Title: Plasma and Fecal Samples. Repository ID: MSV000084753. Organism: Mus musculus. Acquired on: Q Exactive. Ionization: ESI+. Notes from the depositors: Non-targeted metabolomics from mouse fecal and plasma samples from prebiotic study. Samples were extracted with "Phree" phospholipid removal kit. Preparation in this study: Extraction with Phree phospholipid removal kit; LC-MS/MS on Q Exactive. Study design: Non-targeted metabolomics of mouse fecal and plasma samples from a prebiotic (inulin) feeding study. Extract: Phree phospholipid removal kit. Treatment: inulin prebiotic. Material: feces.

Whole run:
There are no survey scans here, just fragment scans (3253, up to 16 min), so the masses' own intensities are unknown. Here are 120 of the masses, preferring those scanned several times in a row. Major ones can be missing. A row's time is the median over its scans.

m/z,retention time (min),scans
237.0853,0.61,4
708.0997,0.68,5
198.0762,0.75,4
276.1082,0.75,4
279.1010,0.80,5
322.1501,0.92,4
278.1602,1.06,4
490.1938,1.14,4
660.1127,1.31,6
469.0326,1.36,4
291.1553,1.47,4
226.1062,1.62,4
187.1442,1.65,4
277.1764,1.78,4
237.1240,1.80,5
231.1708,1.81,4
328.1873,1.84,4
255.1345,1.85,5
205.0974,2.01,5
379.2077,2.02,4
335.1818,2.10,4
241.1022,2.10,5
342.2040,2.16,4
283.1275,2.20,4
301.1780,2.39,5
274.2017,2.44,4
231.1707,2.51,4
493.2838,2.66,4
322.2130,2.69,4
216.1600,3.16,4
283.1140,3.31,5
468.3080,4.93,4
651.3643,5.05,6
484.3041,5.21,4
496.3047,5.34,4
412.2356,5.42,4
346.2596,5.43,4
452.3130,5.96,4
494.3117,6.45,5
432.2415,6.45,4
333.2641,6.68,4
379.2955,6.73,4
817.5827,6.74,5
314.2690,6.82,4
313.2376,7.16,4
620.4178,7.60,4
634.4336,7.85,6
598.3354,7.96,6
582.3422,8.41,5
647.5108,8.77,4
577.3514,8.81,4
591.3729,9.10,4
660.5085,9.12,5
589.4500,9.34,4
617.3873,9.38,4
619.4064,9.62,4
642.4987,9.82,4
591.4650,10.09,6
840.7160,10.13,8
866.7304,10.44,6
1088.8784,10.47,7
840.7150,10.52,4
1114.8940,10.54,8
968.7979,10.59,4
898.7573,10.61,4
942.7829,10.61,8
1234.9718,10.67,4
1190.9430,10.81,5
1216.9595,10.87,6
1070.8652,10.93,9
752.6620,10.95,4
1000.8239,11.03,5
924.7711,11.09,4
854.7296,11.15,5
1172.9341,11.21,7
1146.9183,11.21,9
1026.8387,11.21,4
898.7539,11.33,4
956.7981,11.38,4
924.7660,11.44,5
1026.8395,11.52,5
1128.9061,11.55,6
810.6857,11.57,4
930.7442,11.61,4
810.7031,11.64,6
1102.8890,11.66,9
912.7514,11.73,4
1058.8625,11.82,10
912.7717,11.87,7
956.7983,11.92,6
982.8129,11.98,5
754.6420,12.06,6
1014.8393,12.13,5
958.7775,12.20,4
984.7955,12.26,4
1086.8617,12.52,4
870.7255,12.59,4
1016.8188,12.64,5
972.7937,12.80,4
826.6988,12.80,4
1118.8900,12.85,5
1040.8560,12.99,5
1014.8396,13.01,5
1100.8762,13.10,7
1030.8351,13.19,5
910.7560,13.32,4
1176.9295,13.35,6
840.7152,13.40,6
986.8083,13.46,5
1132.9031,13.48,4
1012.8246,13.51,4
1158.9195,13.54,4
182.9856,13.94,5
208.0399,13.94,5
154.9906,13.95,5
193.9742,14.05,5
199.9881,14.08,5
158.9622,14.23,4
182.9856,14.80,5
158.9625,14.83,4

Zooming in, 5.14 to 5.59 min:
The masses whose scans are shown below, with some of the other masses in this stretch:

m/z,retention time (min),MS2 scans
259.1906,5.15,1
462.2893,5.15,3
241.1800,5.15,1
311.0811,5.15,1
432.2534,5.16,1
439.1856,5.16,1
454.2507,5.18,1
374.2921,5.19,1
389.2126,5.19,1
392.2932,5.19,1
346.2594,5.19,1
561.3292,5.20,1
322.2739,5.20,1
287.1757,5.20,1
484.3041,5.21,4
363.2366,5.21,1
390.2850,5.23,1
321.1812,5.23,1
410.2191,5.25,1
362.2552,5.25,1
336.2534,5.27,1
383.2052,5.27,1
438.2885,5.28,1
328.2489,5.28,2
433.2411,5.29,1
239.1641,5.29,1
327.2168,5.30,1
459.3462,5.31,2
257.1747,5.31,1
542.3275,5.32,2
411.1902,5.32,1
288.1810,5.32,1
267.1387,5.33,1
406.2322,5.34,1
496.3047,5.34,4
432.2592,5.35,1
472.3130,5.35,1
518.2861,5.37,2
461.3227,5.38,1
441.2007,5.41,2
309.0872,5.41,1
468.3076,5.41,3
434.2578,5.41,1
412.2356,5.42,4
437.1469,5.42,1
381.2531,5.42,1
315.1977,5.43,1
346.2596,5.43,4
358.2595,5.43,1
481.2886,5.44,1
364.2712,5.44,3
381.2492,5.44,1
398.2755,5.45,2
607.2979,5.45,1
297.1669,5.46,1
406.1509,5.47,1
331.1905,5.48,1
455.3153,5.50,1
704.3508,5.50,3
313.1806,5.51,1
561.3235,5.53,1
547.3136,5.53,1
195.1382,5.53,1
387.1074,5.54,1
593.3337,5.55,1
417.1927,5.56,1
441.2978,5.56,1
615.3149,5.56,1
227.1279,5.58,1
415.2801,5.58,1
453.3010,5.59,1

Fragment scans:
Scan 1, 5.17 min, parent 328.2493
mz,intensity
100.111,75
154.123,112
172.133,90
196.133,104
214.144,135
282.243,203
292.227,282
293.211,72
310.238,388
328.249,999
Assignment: Ion formula C18H34NO4+; adduct and structure open. Confidence 0.96.
Peaks:
  m/z 154.123 C9H16NO+
  m/z 172.133 C9H18NO2+
  m/z 196.133 C11H18NO2+
  m/z 214.144 C11H20NO3+
  m/z 282.243 C17H32NO2+ (loss of CH2O2)
  m/z 292.227 C18H30NO2+ (loss of 2 H2O)
  m/z 293.211 C18H29O3+ (loss of H2O + NH3)
  m/z 310.238 C18H32NO3+ (loss of H2O)
  m/z 328.249 C18H34NO4+ (precursor)

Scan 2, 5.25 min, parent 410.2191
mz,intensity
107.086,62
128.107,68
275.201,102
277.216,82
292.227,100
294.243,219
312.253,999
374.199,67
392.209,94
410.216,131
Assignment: By mass alone: 128.107 C7H14NO+, 107.086 C8H11+.

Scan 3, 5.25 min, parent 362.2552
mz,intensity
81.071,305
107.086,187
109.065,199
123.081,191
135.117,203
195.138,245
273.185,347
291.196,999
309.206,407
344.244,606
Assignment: Ranked ion formulas (unconfirmed): C18H36NO6+ 0.73. If right, neutral C18H35NO6, [M+H]+. Under C18H36NO6+: fragments: 344.244 C18H34NO5+, 309.206 C18H29O4+, 291.196 C18H27O3+, 273.185 C18H25O2+, 195.138 C12H19O2+, 135.117 C10H15+, 123.081 C8H11O+, 109.065 C7H9O+, 107.086 C8H11+, 81.071 C6H9+.

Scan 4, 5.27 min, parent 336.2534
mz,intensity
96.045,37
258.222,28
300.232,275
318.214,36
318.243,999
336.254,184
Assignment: Ion C20H34NO3+, likely [M+H]+ of C20H33NO3; structure open. Confidence 0.85.
Peaks:
  m/z 300.232 C20H30NO+ (loss of 2 H2O)
  m/z 318.243 C20H32NO2+ (loss of H2O)
  m/z 336.254 C20H34NO3+ (precursor)

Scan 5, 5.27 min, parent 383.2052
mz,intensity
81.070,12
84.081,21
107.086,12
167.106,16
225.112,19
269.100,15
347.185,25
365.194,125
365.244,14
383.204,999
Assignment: Precursor loses 2 H2O to 347.185. By mass alone: 107.086 C8H11+, 84.081 C5H10N+, 81.070 C6H9+. Possible markers: 84.081 (lysine or pipecolate immonium).

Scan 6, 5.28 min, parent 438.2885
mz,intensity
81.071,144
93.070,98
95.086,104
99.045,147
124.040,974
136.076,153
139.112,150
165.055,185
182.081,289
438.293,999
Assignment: By mass alone: 139.112 C9H15O+, 136.076 C8H10NO+, 124.040 C6H6NO2+, 99.045 C5H7O2+, 95.086 C7H11+, 93.070 C7H9+, 81.071 C6H9+. Possible markers: 136.076 (tyrosine immonium). Ranked ion formulas (unconfirmed): C21H44NO6S+ 0.49; C23H41N3O3P+ 0.09.

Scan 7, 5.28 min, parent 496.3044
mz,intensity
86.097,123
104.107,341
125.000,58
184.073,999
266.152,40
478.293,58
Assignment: [M+H]+ of PC 15:0, C23H46NO8P. Confidence 0.95.
Peaks:
  m/z 86.097 C5H12N+
  m/z 104.107 C5H14NO+
  m/z 125.000 C2H6O4P+
  m/z 184.073 C5H15NO4P+
  m/z 266.152 C11H25NO4P+
  m/z 478.293 C23H45NO7P+ (loss of H2O)

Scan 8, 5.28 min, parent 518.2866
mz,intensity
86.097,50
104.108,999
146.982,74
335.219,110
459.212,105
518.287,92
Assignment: Elutes with scan 7, and the two masses fit one molecule, C23H46NO8P, as [M+H]+ there and [M+Na]+ here. So this ion is probably C23H46NNaO8P+.
Peaks:
  m/z 86.097 C5H12N+
  m/z 104.108 C5H14NO+
  m/z 146.982 C2H5NaO4P+
  m/z 335.219 C18H32NaO4+
  m/z 459.212 C20H37NaO8P+ (loss of C3H9N)
  m/z 518.287 C23H46NNaO8P+ (precursor)

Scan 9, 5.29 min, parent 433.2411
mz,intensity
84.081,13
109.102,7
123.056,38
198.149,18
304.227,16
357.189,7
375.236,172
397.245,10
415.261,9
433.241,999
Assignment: By mass alone: 123.056 C6H7N2O+, 84.081 C5H10N+.

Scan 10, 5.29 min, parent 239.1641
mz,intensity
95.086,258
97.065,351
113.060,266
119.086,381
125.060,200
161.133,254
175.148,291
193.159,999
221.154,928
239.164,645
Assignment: Ion formula C14H23O3+; adduct and structure open. Confidence 1.00.
Peaks:
  m/z 95.086 C7H11+
  m/z 97.065 C6H9O+
  m/z 113.060 C6H9O2+
  m/z 119.086 C9H11+
  m/z 125.060 C7H9O2+
  m/z 161.133 C12H17+ (loss of C2H6O3)
  m/z 175.148 C13H19+ (loss of CH2O2 + H2O)
  m/z 193.159 C13H21O+ (loss of CH2O2)
  m/z 221.154 C14H21O2+ (loss of H2O)
  m/z 239.164 C14H23O3+ (precursor)

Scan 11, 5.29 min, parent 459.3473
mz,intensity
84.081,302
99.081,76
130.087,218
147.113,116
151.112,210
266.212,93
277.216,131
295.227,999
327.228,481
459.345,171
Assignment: By mass alone: 147.113 C6H15N2O2+, 130.087 C6H12NO2+, 99.081 C6H11O+, 84.081 C5H10N+. Possible markers: 84.081 (lysine or pipecolate immonium).

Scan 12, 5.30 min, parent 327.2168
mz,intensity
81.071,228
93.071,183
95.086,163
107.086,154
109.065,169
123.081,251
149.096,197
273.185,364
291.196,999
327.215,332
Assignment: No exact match. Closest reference: FA 18:2;O3 ([M+H-H2O]+ 311.2217), shifted by +15.9949 (+O). Ion formula C18H31O5+. The link is tentative.
Peaks:
  m/z 81.071 C6H9+
  m/z 93.071 C7H9+
  m/z 95.086 C7H11+
  m/z 107.086 C8H11+
  m/z 109.065 C7H9O+
  m/z 123.081 C8H11O+
  m/z 149.096 C10H13O+
  m/z 273.185 C18H25O2+ (loss of 3 H2O)
  m/z 291.196 C18H27O3+ (loss of 2 H2O)
  m/z 327.215 C18H31O5+ (precursor)

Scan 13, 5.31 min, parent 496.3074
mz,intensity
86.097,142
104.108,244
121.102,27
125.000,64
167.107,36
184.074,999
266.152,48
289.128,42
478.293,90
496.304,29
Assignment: By mass alone: 104.108 C5H14NO+, 86.097 C5H12N+. Possible markers: 104.108 (choline).

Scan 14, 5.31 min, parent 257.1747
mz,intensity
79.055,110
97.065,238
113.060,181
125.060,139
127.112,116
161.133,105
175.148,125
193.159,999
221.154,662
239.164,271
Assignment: Ion formula C14H25O4+; adduct and structure open. Confidence 1.00.
Peaks:
  m/z 79.055 C6H7+
  m/z 97.065 C6H9O+
  m/z 113.060 C6H9O2+
  m/z 125.060 C7H9O2+
  m/z 127.112 C8H15O+
  m/z 161.133 C12H17+
  m/z 175.148 C13H19+
  m/z 193.159 C13H21O+ (loss of CH2O2 + H2O)
  m/z 221.154 C14H21O2+ (loss of 2 H2O)
  m/z 239.164 C14H23O3+ (loss of H2O)

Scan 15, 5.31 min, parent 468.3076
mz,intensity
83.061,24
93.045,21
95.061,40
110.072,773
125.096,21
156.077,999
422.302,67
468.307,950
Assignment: Ion C24H42N3O6+, likely [M+H]+ of C24H41N3O6; structure open. Confidence 0.97. Likely class: Carboxylic acids and derivatives.
Peaks:
  m/z 95.061 C5H7N2+
  m/z 110.072 C5H8N3+
  m/z 156.077 C6H10N3O2+
  m/z 422.302 C23H40N3O4+ (loss of CH2O2)
  m/z 468.307 C24H42N3O6+ (precursor)

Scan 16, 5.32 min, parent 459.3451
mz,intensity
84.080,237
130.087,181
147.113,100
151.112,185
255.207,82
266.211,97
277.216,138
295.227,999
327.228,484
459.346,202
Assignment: Best ion formula, uncertain: C24H47N2O6+. This scan alone may not settle the call. Confidence 0.54.
Peaks:
  m/z 84.080 C5H10N+
  m/z 130.087 C6H12NO2+
  m/z 147.113 C6H15N2O2+
  m/z 151.112 C10H15O+
  m/z 255.207 C14H27N2O2+
  m/z 266.211 C16H28NO2+
  m/z 295.227 C18H31O3+
  m/z 327.228 C17H31N2O4+
  m/z 459.346 C24H47N2O6+ (precursor)

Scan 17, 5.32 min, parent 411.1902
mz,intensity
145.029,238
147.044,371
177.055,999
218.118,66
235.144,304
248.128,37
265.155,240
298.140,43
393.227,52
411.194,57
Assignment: Likely COc1cc(C=CC(=O)NCCCCNC(=O)C=Cc2ccc(O)cc2)ccc1O (C23H26N2O5, [M+H]+). Confidence 0.73. Likely class: Cinnamic acids and derivatives.
Chance of each structure for C23H26N2O5 [M+H]+:
  COc1cc(C=CC(=O)NCCCCNC(=O)C=Cc2ccc(O)cc2)ccc1O, p=0.73
  Coumaroyl feruloylputrescine, COc1cc(C=CC(=O)N(CCCCN)C(=O)C=Cc2ccc(O)cc2)ccc1O, p=0.04
  none of these, p=0.23
Peaks:
  m/z 145.029 C9H5O2+
  m/z 147.044 C9H7O2+ coumaroyl acylium
  m/z 177.055 C10H9O3+ feruloyl acylium
  m/z 218.118 C13H16NO2+
  m/z 235.144 C13H19N2O2+
  m/z 265.155 C14H21N2O3+
  m/z 411.194 C23H27N2O5+ (precursor)

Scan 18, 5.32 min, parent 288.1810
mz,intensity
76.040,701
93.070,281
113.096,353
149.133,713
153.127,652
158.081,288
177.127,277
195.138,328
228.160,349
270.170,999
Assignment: Ion C14H26NO5+, likely [M+H]+ of C14H25NO5; structure open. Confidence 0.79. Likely class: Carboxylic acids and derivatives.
Peaks:
  m/z 76.040 C2H6NO2+
  m/z 93.070 C7H9+
  m/z 113.096 C7H13O+
  m/z 149.133 C11H17+
  m/z 153.127 C10H17O+
  m/z 158.081 C7H12NO3+
  m/z 177.127 C12H17O+
  m/z 195.138 C12H19O2+ (loss of C2H7NO3)
  m/z 228.160 C12H22NO3+ (loss of C2H4O2)
  m/z 270.170 C14H24NO4+ (loss of H2O)

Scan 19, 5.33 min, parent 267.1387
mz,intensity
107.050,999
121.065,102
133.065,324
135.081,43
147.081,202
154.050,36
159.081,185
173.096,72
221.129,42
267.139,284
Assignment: Ion formula C18H19O2+; adduct and structure open. Confidence 1.00.
Peaks:
  m/z 107.050 C7H7O+
  m/z 121.065 C8H9O+
  m/z 133.065 C9H9O+
  m/z 135.081 C9H11O+
  m/z 147.081 C10H11O+
  m/z 159.081 C11H11O+
  m/z 173.096 C12H13O+ (loss of C6H6O)
  m/z 267.139 C18H19O2+ (precursor)

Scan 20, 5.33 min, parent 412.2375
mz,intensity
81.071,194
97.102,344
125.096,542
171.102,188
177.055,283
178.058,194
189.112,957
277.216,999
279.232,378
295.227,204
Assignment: Best ion formula, uncertain: C18H38NO7S+. Confidence 0.72.
Peaks:
  m/z 97.102 C7H13+
  m/z 125.096 C8H13O+
  m/z 171.102 C9H15O3+
  m/z 177.055 C10H9O3+
  m/z 189.112 C9H17O4+

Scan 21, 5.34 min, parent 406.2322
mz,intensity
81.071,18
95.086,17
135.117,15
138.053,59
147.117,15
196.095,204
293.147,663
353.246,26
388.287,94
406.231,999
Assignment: Ion C19H33N3NaO5+, likely [M+Na]+ of C19H33N3O5; structure open. Confidence 0.96.
Peaks:
  m/z 138.053 C5H9NNaO2+
  m/z 196.095 C8H15NNaO3+
  m/z 293.147 C13H22N2NaO4+
  m/z 406.231 C19H33N3NaO5+ (precursor)

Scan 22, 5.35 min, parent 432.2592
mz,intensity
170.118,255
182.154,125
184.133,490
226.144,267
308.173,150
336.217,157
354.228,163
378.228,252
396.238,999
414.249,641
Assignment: Ion C21H38NO8+; neutral C21H37NO8, RDBE 4; structure open.
Peaks:
  m/z 170.118 C9H16NO2+
  m/z 182.154 C11H20NO+
  m/z 184.133 C10H18NO2+
  m/z 226.144 C12H20NO3+
  m/z 336.217 C19H30NO4+
  m/z 354.228 C19H32NO5+ (loss of C2H6O3)
  m/z 378.228 C21H32NO5+ (loss of 3 H2O)
  m/z 396.238 C21H34NO6+ (loss of 2 H2O)
  m/z 414.249 C21H36NO7+ (loss of H2O)

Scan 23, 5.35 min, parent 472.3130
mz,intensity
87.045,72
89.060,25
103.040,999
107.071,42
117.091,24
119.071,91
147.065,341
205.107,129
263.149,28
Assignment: Ion C21H46NO10+, likely [M+NH4]+ of C21H42O10; structure open. Confidence 0.98. Likely class: Carboxylic acids and derivatives.
Peaks:
  m/z 87.045 C4H7O2+
  m/z 103.040 C4H7O3+
  m/z 107.071 C4H11O3+
  m/z 119.071 C5H11O3+
  m/z 147.065 C6H11O4+
  m/z 205.107 C9H17O5+

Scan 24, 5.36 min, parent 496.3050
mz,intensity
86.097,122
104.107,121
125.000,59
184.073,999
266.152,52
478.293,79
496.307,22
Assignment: [M+H]+ of PC 15:0, C23H46NO8P. Confidence 0.94.
Peaks:
  m/z 86.097 C5H12N+
  m/z 104.107 C5H14NO+
  m/z 125.000 C2H6O4P+
  m/z 184.073 C5H15NO4P+
  m/z 266.152 C11H25NO4P+
  m/z 478.293 C23H45NO7P+ (loss of H2O)
  m/z 496.307 C23H47NO8P+ (precursor)

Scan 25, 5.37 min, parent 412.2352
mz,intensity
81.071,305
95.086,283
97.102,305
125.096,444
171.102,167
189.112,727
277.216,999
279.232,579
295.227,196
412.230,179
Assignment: Best ion formula, uncertain: C18H38NO7S+. Confidence 0.72.
Peaks:
  m/z 81.071 C6H9+
  m/z 95.086 C7H11+
  m/z 97.102 C7H13+
  m/z 125.096 C8H13O+
  m/z 171.102 C9H15O3+
  m/z 189.112 C9H17O4+

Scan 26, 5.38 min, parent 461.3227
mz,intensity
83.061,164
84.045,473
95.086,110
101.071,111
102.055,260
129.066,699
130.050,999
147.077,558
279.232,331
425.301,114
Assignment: Ion C23H45N2O7+, likely [M+H]+ of C23H44N2O7; structure open. Confidence 0.98. Likely class: Carboxylic acids and derivatives.
Chance of each structure for C23H44N2O7 [M+H]+:
  NC(=O)CCC(NC(=O)CCCCCCCC(O)C(O)CCCCCCCCO)C(=O)O (in silico), p=0.20
  none of these, p=0.80
Peaks:
  m/z 83.061 C4H7N2+
  m/z 84.045 C4H6NO+
  m/z 95.086 C7H11+
  m/z 101.071 C4H9N2O+
  m/z 102.055 C4H8NO2+
  m/z 129.066 C5H9N2O2+
  m/z 130.050 C5H8NO3+
  m/z 147.077 C5H11N2O3+
  m/z 279.232 C18H31O2+
  m/z 425.301 C23H41N2O5+ (loss of 2 H2O)

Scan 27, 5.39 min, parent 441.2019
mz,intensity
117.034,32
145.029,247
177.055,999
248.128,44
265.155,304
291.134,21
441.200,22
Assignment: C24H28N2O6, [M+H]+: Diferuloyl putrescine or an isomer (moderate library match). O=C(C=Cc1ccc(O)c(OC)c1)NCCCCNC(=O)C=Cc1ccc(O)c(OC)c1. Compound class: Phenols.
Peaks:
  m/z 117.034 C8H5O+
  m/z 145.029 C9H5O2+
  m/z 177.055 C10H9O3+
  m/z 248.128 C14H18NO3+
  m/z 265.155 C14H21N2O3+
  m/z 291.134 C15H19N2O4+
  m/z 441.200 C24H29N2O6+ (precursor)

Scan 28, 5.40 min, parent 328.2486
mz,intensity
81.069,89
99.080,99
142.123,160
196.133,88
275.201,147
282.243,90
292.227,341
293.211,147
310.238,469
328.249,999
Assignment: Ion formula C18H34NO4+; adduct and structure open. Confidence 1.00.
Peaks:
  m/z 81.069 C6H9+
  m/z 99.080 C6H11O+
  m/z 142.123 C8H16NO+
  m/z 196.133 C11H18NO2+
  m/z 275.201 C18H27O2+ (loss of 2 H2O + NH3)
  m/z 282.243 C17H32NO2+ (loss of CH2O2)
  m/z 292.227 C18H30NO2+ (loss of 2 H2O)
  m/z 293.211 C18H29O3+ (loss of H2O + NH3)
  m/z 310.238 C18H32NO3+ (loss of H2O)
  m/z 328.249 C18H34NO4+ (precursor)

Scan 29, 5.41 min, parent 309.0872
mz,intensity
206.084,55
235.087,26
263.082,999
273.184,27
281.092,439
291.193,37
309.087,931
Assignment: Ion formula C17H13N2O4+; adduct and structure open. Confidence 1.00.
Peaks:
  m/z 263.082 C16H11N2O2+ (loss of CH2O2)
  m/z 281.092 C16H13N2O3+ (loss of CO)
  m/z 309.087 C17H13N2O4+ (precursor)

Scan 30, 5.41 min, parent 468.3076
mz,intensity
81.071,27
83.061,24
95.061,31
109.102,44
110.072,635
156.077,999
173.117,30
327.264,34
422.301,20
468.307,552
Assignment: Ion C24H42N3O6+, likely [M+H]+ of C24H41N3O6; structure open. Confidence 0.97. Likely class: Carboxylic acids and derivatives.
Peaks:
  m/z 109.102 C8H13+
  m/z 110.072 C5H8N3+
  m/z 156.077 C6H10N3O2+
  m/z 468.307 C24H42N3O6+ (precursor)

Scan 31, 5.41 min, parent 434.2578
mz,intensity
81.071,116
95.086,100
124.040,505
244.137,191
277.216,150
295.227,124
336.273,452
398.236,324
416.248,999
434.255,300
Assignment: Ion C21H40NO6S+, likely [M+H]+ of C21H39NO6S; structure open. Confidence 0.90.
Peaks:
  m/z 81.071 C6H9+
  m/z 95.086 C7H11+
  m/z 124.040 C6H6NO2+
  m/z 244.137 C12H22NO2S+
  m/z 277.216 C18H29O2+
  m/z 295.227 C18H31O3+
  m/z 398.236 C21H36NO4S+ (loss of 2 H2O)
  m/z 416.248 C21H38NO5S+ (loss of H2O)
  m/z 434.255 C21H40NO6S+ (precursor)

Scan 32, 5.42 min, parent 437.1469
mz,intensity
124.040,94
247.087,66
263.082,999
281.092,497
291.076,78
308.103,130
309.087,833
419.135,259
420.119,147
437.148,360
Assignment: Ion C22H21N4O6+, likely [M+H]+ of C22H20N4O6; structure open. Confidence 0.95.
Chance of each structure for C22H20N4O6 [M+H]+:
  NC(=O)CCC(NC(=O)c1cc2c([nH]c3ccccc32)c(-c2ccc(CO)o2)n1)C(=O)O (in silico), p=0.22
  none of these, p=0.78
Peaks:
  m/z 124.040 C6H6NO2+
  m/z 247.087 C16H11N2O+
  m/z 263.082 C16H11N2O2+
  m/z 281.092 C16H13N2O3+
  m/z 291.076 C17H11N2O3+
  m/z 308.103 C17H14N3O3+
  m/z 309.087 C17H13N2O4+
  m/z 419.135 C22H19N4O5+ (loss of H2O)
  m/z 420.119 C22H18N3O6+ (loss of NH3)
  m/z 437.148 C22H21N4O6+ (precursor)

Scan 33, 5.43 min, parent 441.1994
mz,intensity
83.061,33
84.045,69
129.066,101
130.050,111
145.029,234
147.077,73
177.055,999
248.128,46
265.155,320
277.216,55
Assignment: Likely Diferuloyl putrescine, COc1cc(C=CC(=O)NCCCCNC(=O)C=Cc2ccc(O)c(OC)c2)ccc1O (C24H28N2O6, [M+H]+). Confidence 0.82. Likely class: Cinnamic acids and derivatives.
Chance of each structure for C24H28N2O6 [M+H]+:
  Diferuloyl putrescine, COc1cc(C=CC(=O)NCCCCNC(=O)C=Cc2ccc(O)c(OC)c2)ccc1O, p=0.82
  none of these, p=0.18
Peaks:
  m/z 84.045 C4H6NO+
  m/z 129.066 C5H9N2O2+
  m/z 130.050 C5H8NO3+
  m/z 145.029 C9H5O2+
  m/z 147.077 C5H11N2O3+
  m/z 177.055 C10H9O3+ feruloyl acylium
  m/z 248.128 C14H18NO3+
  m/z 265.155 C14H21N2O3+

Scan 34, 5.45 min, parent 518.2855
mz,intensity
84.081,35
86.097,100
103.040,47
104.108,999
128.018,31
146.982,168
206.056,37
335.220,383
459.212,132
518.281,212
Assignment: Elutes with scan 7, and together they fit one molecule, C23H46NO8P, as [M+H]+ there and [M+Na]+ here. So this ion is probably C23H46NNaO8P+.
Peaks:
  m/z 86.097 C5H12N+
  m/z 103.040 C4H7O3+
  m/z 104.108 C5H14NO+
  m/z 146.982 C2H5NaO4P+
  m/z 335.220 C18H32NaO4+
  m/z 459.212 C20H37NaO8P+ (loss of C3H9N)
  m/z 518.281 C23H46NNaO8P+ (precursor)

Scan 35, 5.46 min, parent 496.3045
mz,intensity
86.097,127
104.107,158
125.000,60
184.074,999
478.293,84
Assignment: [M+H]+ of PC 15:0, C23H46NO8P. Confidence 0.95.
Peaks:
  m/z 86.097 C5H12N+
  m/z 104.107 C5H14NO+
  m/z 125.000 C2H6O4P+
  m/z 184.074 C5H15NO4P+
  m/z 478.293 C23H45NO7P+ (loss of H2O)

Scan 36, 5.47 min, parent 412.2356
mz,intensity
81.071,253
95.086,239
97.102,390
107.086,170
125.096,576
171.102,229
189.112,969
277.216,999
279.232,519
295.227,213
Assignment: Best ion formula, uncertain: C18H38NO7S+. Confidence 0.72.
Peaks:
  m/z 81.071 C6H9+
  m/z 95.086 C7H11+
  m/z 97.102 C7H13+
  m/z 107.086 C8H11+
  m/z 125.096 C8H13O+
  m/z 171.102 C9H15O3+
  m/z 189.112 C9H17O4+

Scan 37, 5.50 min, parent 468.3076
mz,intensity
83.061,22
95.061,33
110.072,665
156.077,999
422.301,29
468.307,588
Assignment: Ion formula C24H42N3O6+; adduct and structure open. Confidence 1.00. Likely class: Carboxylic acids and derivatives.
Peaks:
  m/z 110.072 C5H8N3+
  m/z 156.077 C6H10N3O2+
  m/z 468.307 C24H42N3O6+ (precursor)

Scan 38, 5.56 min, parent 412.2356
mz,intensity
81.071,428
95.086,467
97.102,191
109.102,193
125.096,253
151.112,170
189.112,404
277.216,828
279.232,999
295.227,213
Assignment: Best ion formula, uncertain: C18H38NO7S+. Confidence 0.72.
Peaks:
  m/z 81.071 C6H9+
  m/z 95.086 C7H11+
  m/z 97.102 C7H13+
  m/z 109.102 C8H13+
  m/z 125.096 C8H13O+
  m/z 151.112 C10H15O+
  m/z 189.112 C9H17O4+

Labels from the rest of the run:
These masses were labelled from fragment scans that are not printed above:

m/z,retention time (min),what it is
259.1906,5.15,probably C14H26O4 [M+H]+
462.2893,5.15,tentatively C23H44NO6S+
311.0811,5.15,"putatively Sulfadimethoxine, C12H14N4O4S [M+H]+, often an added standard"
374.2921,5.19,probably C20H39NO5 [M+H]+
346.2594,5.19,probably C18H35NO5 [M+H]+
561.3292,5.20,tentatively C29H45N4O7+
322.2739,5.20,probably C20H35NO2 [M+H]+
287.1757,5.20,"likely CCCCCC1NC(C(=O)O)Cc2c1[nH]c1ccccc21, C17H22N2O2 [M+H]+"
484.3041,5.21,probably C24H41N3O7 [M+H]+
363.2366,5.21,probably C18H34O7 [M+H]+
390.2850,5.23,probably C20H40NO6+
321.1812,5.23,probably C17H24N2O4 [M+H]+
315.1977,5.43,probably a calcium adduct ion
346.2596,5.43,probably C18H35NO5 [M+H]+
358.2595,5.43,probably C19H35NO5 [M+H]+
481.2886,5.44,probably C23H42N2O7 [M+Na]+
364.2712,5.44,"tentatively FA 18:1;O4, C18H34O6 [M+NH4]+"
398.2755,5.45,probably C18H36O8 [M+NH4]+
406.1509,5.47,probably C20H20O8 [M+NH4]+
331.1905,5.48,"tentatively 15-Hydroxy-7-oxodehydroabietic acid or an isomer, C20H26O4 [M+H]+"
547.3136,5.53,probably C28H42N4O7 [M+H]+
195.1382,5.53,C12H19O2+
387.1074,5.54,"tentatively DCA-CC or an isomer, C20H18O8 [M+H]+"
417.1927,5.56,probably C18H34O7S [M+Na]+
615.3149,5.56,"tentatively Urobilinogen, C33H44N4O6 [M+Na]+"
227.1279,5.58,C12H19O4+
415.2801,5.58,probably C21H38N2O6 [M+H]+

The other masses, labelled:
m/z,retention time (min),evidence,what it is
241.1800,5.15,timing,probably [M+H-H2O]+ of the molecule that gives 259.1906 (C14H26O4)
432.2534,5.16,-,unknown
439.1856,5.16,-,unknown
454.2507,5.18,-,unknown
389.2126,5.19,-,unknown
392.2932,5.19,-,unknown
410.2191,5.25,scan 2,unknown
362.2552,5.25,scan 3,unknown
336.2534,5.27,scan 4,probably C20H33NO3 [M+H]+
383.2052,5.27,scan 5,unknown
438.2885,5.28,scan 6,unknown
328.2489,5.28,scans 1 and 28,C18H34NO4+
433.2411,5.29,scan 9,unknown
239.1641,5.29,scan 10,C14H23O3+
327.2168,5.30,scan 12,C18H31O5+
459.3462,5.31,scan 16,tentatively C24H47N2O6+
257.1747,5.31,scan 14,C14H25O4+
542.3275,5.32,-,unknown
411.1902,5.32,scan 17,"likely COc1cc(C=CC(=O)NCCCCNC(=O)C=Cc2ccc(O)cc2)ccc1O, C23H26N2O5 [M+H]+"
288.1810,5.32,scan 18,probably C14H25NO5 [M+H]+
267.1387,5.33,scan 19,C18H19O2+
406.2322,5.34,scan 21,probably C19H33N3O5 [M+Na]+
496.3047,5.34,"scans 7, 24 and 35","PC 15:0, C23H46NO8P [M+H]+"
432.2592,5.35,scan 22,C21H38NO8+
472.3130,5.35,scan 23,probably C21H42O10 [M+NH4]+
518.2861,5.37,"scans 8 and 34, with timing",probably [M+Na]+ of the molecule that gives 496.3047 (PC 15:0)
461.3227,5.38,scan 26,probably C23H44N2O7 [M+H]+
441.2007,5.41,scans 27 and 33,"likely Diferuloyl putrescine, C24H28N2O6 [M+H]+"
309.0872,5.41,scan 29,C17H13N2O4+
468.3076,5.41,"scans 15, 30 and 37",probably C24H41N3O6 [M+H]+
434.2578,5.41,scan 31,probably C21H39NO6S [M+H]+
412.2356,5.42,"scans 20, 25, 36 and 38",tentatively C18H38NO7S+
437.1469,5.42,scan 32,probably C22H20N4O6 [M+H]+
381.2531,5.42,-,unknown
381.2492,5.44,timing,probably [M+H]+ of the molecule that gives 398.2755 (C18H36O8)
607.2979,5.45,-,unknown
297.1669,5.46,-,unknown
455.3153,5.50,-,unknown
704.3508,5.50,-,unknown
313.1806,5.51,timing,probably [M+H-H2O]+ of the molecule that gives 331.1905 (tentatively 15-Hydroxy-7-oxodehydroabietic acid or an isomer)
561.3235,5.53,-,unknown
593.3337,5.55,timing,probably [M+H]+ of the molecule that gives 615.3149 (tentatively Urobilinogen)
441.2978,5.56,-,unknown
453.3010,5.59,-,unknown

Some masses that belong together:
- At 5.15 min, 2 masses probably come from one molecule, C14H26O4: 259.1906 [M+H]+ and 241.1800 [M+H-H2O]+.
- At 5.34 min, 2 masses probably come from one molecule, PC 15:0 (C23H46NO8P): 496.3047 [M+H]+ and 518.2861 [M+Na]+.
- At 5.45 min, 2 masses probably come from one molecule, C18H36O8: 398.2755 [M+NH4]+ and 381.2492 [M+H]+.
- At 5.48 min, 2 masses probably come from one molecule, tentatively 15-Hydroxy-7-oxodehydroabietic acid or an isomer (C20H26O4): 331.1905 [M+H]+ and 313.1806 [M+H-H2O]+.
- At 5.56 min, 2 masses probably come from one molecule, tentatively Urobilinogen (C33H44N4O6): 615.3149 [M+Na]+ and 593.3337 [M+H]+.